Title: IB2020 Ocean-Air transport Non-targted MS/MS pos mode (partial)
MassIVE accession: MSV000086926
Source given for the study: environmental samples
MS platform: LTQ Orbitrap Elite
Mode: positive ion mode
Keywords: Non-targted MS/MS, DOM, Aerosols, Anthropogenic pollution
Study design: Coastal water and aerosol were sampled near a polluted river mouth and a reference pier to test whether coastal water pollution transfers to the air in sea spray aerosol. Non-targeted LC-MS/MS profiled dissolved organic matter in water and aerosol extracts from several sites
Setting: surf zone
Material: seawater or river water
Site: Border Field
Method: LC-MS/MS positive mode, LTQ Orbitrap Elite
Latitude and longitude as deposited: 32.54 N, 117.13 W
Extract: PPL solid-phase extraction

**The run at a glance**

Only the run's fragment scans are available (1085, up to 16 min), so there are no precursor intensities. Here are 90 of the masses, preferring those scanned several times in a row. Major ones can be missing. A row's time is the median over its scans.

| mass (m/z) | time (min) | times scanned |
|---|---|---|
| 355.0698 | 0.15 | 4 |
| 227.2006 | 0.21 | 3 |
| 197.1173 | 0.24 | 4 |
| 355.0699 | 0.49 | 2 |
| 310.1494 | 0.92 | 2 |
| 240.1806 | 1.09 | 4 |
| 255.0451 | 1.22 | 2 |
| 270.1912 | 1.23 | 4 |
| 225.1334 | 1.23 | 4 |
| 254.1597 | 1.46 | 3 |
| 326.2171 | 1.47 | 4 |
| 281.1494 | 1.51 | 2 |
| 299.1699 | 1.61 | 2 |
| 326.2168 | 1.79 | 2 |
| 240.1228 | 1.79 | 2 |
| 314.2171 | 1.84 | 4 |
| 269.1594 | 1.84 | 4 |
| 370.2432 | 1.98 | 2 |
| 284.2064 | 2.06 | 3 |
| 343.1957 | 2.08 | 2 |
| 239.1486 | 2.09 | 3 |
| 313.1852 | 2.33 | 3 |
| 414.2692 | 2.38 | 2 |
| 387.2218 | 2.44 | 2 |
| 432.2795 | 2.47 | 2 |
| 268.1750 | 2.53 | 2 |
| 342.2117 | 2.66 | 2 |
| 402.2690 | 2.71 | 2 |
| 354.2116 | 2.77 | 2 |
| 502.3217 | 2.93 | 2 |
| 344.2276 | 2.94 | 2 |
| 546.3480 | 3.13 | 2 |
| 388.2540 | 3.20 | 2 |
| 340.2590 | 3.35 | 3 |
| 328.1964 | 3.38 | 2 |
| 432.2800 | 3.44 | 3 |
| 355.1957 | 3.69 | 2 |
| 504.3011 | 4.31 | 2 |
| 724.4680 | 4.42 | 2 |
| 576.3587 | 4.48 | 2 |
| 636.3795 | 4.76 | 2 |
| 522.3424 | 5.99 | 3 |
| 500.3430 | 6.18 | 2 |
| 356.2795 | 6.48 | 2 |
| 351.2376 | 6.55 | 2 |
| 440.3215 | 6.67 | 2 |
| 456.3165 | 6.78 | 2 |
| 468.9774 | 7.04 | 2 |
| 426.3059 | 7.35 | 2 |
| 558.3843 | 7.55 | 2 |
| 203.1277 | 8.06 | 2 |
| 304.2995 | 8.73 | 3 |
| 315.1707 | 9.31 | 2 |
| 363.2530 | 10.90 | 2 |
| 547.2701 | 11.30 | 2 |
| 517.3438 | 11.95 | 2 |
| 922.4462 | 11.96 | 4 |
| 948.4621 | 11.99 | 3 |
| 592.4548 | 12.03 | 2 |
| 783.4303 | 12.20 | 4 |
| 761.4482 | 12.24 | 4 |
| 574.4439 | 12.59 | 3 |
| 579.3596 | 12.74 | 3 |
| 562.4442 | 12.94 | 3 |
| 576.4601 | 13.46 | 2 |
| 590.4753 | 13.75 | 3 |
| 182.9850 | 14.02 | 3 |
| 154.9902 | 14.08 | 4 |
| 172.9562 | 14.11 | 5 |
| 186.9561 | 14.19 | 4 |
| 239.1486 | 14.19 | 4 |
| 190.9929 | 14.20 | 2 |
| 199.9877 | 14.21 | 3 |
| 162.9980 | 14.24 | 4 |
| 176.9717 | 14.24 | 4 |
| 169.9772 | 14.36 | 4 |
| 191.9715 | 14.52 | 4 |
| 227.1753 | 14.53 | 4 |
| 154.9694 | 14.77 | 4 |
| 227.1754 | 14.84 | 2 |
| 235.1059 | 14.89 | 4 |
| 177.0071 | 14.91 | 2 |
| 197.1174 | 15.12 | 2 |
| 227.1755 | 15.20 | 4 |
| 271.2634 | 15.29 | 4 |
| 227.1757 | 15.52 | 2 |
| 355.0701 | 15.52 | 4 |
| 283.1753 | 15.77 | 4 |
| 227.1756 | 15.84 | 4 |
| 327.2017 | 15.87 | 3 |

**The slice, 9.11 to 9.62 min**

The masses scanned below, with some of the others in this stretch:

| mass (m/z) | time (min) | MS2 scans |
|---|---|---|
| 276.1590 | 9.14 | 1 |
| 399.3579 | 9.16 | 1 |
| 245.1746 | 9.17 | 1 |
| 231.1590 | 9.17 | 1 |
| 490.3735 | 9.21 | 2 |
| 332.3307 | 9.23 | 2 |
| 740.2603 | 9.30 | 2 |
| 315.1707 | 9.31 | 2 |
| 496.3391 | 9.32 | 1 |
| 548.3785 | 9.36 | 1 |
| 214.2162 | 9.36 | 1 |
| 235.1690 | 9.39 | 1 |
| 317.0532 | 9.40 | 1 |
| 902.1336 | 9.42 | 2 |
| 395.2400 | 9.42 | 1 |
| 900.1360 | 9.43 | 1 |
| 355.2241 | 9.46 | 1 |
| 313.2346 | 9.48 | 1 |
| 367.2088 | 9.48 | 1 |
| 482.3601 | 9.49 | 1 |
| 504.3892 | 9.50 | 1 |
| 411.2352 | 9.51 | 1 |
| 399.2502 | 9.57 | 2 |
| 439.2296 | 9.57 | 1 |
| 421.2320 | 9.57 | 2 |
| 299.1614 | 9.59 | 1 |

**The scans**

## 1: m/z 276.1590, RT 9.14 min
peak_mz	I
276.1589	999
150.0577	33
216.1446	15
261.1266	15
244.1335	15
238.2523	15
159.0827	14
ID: Ion formula C16H22NO3+; adduct and structure open. This scan alone may not settle the call.

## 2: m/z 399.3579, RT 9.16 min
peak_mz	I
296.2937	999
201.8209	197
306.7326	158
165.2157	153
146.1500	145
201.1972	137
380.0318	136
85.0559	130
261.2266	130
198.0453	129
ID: C23H47N2O3+; most likely C23H46N2O3 as [M+H]+. No structure assigned.

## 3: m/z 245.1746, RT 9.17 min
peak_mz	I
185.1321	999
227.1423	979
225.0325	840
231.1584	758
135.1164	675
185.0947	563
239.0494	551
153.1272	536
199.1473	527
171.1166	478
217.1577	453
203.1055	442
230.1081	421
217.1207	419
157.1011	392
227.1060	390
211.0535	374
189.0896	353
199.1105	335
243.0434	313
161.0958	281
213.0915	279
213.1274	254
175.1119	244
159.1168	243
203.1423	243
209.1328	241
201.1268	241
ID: Best ion formula, uncertain: C13H25O4+. This ion alone may not settle the call.

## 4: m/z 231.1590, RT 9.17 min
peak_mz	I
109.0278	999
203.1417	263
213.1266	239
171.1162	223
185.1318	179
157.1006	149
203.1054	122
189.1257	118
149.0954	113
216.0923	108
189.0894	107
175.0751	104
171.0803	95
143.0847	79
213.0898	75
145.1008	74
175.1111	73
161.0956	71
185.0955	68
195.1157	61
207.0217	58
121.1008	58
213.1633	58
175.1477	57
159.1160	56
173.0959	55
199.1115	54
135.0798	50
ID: Best ion formula, uncertain: C12H23O4+. The call may need more than this one scan.

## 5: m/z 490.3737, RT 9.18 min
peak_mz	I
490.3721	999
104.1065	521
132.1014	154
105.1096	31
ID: [M+H]+ of C26H51NO7; probably LDGCC 16:0, CCCCCCCCCCCCCCCC(=O)OCC(O)COC(OCC[N+](C)(C)C)C(=O)[O-] or a near isomer.
Assigned peaks:
  490.3721: C26H52NO7+ (precursor)
  132.1014: C6H14NO2+
  104.1065: C5H14NO+

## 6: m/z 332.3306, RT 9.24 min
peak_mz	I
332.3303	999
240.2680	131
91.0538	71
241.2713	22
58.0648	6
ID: [M]+ of C23H42N: Benzyl-dimethyl-tetradecylammonium, CCCCCCCCCCCCCC[N+](C)(C)Cc1ccccc1, or an isomer much like it. Likely class: Benzene and substituted derivatives.
Assigned peaks:
  332.3303: C23H42N+ (precursor)
  240.2680: C16H34N+
  91.0538: C7H7+
  58.0648: C3H8N+

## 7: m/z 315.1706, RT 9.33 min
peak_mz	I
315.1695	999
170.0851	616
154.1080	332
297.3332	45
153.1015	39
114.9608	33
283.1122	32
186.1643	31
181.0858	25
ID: Low-mass fragments fit 154.1080 C6H12N5+, 153.1015 C8H13N2O+.

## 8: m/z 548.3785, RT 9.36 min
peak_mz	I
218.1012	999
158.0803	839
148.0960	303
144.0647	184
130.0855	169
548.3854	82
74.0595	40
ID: Formula candidates: C28H54NO9+, score 0.88. Under C28H54NO9+: assigned ions: 218.1012 C9H16NO5+, 158.0803 C7H12NO3+.

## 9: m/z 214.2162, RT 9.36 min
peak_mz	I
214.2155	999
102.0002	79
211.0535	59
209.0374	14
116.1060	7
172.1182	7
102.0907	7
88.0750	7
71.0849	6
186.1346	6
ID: Ion formula C13H28NO+; adduct and structure open. This scan alone may not settle the call.

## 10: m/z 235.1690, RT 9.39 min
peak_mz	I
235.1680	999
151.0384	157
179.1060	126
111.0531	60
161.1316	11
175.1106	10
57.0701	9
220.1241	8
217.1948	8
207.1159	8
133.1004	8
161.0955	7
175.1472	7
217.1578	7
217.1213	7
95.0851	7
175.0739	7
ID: Ion formula C15H23O2+; adduct and structure open. This scan alone may not settle the call.

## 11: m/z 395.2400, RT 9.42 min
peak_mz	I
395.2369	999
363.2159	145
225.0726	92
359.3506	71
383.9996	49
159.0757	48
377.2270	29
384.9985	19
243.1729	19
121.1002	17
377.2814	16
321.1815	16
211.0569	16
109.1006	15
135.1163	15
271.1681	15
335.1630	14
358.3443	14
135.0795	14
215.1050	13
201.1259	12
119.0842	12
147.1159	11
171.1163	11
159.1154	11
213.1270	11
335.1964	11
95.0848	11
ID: Best ion formula, uncertain: C20H36NaO6+.

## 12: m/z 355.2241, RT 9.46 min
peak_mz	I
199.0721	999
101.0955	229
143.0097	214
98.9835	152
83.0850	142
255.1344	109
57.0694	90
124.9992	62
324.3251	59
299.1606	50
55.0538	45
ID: C16H36O6P+; most likely C16H35O6P as [M+H]+. No structure assigned.
Chance of each structure for C16H35O6P [M+H]+:
  CCCCOCCOP(=O)(OCCCC)OCCOCCCC (in silico): 0.22
  not listed: 0.78
Assigned peaks:
  299.1606: C12H28O6P+
  255.1344: C10H24O5P+
  199.0721: C6H16O5P+
  143.0097: C2H8O5P+
  124.9992: C2H6O4P+
  101.0955: C6H13O+
  98.9835: H4O4P+
  83.0850: C6H11+
  57.0694: C4H9+
  55.0538: C4H7+

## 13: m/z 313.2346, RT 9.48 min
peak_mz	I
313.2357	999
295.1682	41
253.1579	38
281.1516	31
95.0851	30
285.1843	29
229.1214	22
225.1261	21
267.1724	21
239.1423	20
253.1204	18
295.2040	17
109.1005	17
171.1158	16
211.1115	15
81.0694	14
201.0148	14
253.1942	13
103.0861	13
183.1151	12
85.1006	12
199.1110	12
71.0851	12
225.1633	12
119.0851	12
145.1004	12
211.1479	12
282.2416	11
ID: Low-mass fragments fit 109.1005 C8H13+, 103.0861 C4H11N2O+, 95.0851 C7H11+, 85.1006 C6H13+, 81.0694 C6H9+, 71.0851 C5H11+.

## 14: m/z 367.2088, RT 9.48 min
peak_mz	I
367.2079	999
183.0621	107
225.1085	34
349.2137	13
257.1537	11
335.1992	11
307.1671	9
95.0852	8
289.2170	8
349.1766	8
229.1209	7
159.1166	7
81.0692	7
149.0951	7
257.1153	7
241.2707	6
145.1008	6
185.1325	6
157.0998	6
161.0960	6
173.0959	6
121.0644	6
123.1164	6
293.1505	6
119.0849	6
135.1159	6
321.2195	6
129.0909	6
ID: Best ion formula, uncertain: C18H32NaO6+.
Assigned peaks:
  367.2079: C18H32NaO6+ (precursor)
  229.1209: C15H17O2+
  225.1085: C10H18NaO4+
  185.1325: C14H17+
  183.0621: C7H12NaO4+
  173.0959: C12H13O+
  161.0960: C11H13O+
  159.1166: C12H15+
  157.0998: C12H13+
  149.0951: C10H13O+
  145.1008: C11H13+
  135.1159: C10H15+
  129.0909: C7H13O2+
  123.1164: C9H15+
  121.0644: C8H9O+
  119.0849: C9H11+
  95.0852: C7H11+
  81.0692: C6H9+

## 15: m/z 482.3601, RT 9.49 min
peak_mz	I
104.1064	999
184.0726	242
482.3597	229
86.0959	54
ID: Probably LPC O-16:0, C24H52NO6P, as [M+H]+.
Assigned peaks:
  482.3597: C24H53NO6P+ (precursor)
  184.0726: C5H15NO4P+
  104.1064: C5H14NO+
  86.0959: C5H12N+

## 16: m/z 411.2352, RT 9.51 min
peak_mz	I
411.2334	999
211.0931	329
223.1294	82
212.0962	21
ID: C20H36NaO7+; most likely C20H36O7 as [M+Na]+. No structure assigned.
Assigned peaks:
  411.2334: C20H36NaO7+ (precursor)
  223.1294: C11H20NaO3+
  211.0931: C9H16NaO4+

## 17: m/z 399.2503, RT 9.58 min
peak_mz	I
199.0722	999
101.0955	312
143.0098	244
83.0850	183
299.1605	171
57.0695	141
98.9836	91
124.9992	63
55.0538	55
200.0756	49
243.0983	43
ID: Neutral formula C18H39O7P ([M+H]+); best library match Tri(butoxyethyl)phosphate, SMILES CCCCOCCOP(=O)(OCCOCCCC)OCCOCCCC.
Assigned peaks:
  299.1605: C12H28O6P+
  243.0983: C8H20O6P+
  199.0722: C6H16O5P+
  143.0098: C2H8O5P+
  124.9992: C2H6O4P+
  101.0955: C6H13O+
  98.9836: H4O4P+
  83.0850: C6H11+
  57.0695: C4H9+

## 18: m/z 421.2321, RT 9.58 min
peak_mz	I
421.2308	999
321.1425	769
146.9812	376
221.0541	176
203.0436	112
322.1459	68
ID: Comes out with scan 17, and together they fit one molecule, C18H39O7P, as [M+H]+ there and [M+Na]+ here. That would make the ion C18H39NaO7P+.
Chance of each structure for C18H39O7P [M+Na]+:
  Tri(butoxyethyl)phosphate, CCCCOCCOP(=O)(OCCOCCCC)OCCOCCCC: 0.17
  not listed: 0.83
Assigned peaks:
  421.2308: C18H39NaO7P+ (precursor)
  321.1425: C12H27NaO6P+
  221.0541: C6H15NaO5P+
  203.0436: C6H13NaO4P+
  146.9812: C2H5NaO4P+

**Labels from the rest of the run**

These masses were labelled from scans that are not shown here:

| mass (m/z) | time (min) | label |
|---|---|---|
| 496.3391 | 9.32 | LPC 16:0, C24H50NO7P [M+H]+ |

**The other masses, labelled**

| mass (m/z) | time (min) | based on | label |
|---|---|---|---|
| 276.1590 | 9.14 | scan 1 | probably C16H22NO3+ |
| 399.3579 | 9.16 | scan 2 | probably C23H46N2O3 [M+H]+ |
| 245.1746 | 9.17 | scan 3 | tentatively C13H25O4+ |
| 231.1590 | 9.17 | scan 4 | tentatively C12H23O4+ |
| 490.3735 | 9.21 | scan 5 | likely LDGCC 16:0 or an isomer, C26H51NO7 [M+H]+ |
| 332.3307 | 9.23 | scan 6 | Benzyl-dimethyl-tetradecylammonium or an isomer, C23H42N [M]+, usually a lab contaminant |
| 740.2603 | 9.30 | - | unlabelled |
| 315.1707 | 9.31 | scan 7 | unlabelled |
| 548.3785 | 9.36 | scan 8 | unlabelled |
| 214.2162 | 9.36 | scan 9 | probably C13H28NO+ |
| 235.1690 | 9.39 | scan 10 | probably C15H23O2+ |
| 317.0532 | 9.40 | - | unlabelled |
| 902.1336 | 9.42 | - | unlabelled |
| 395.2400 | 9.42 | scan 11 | tentatively C20H36NaO6+ |
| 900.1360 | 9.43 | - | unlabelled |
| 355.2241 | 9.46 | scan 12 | probably C16H35O6P [M+H]+ |
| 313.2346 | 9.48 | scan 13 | unlabelled |
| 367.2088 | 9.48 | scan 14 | tentatively C18H32NaO6+ |
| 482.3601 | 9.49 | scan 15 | likely LPC O-16:0, C24H52NO6P [M+H]+ |
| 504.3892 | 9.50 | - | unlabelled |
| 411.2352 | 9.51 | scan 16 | probably C20H36O7 [M+Na]+ |
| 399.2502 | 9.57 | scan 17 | putatively Tri(butoxyethyl)phosphate, C18H39O7P [M+H]+, usually a lab contaminant |
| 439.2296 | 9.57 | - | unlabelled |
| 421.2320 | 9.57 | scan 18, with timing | probably [M+Na]+ of the molecule that gives 399.2502 (putatively Tri(butoxyethyl)phosphate), usually a lab contaminant |
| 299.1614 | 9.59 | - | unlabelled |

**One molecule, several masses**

- At 9.57 min, 2 masses probably come from one molecule, putatively Tri(butoxyethyl)phosphate (C18H39O7P), usually a lab contaminant: 399.2502 [M+H]+ and 421.2320 [M+Na]+.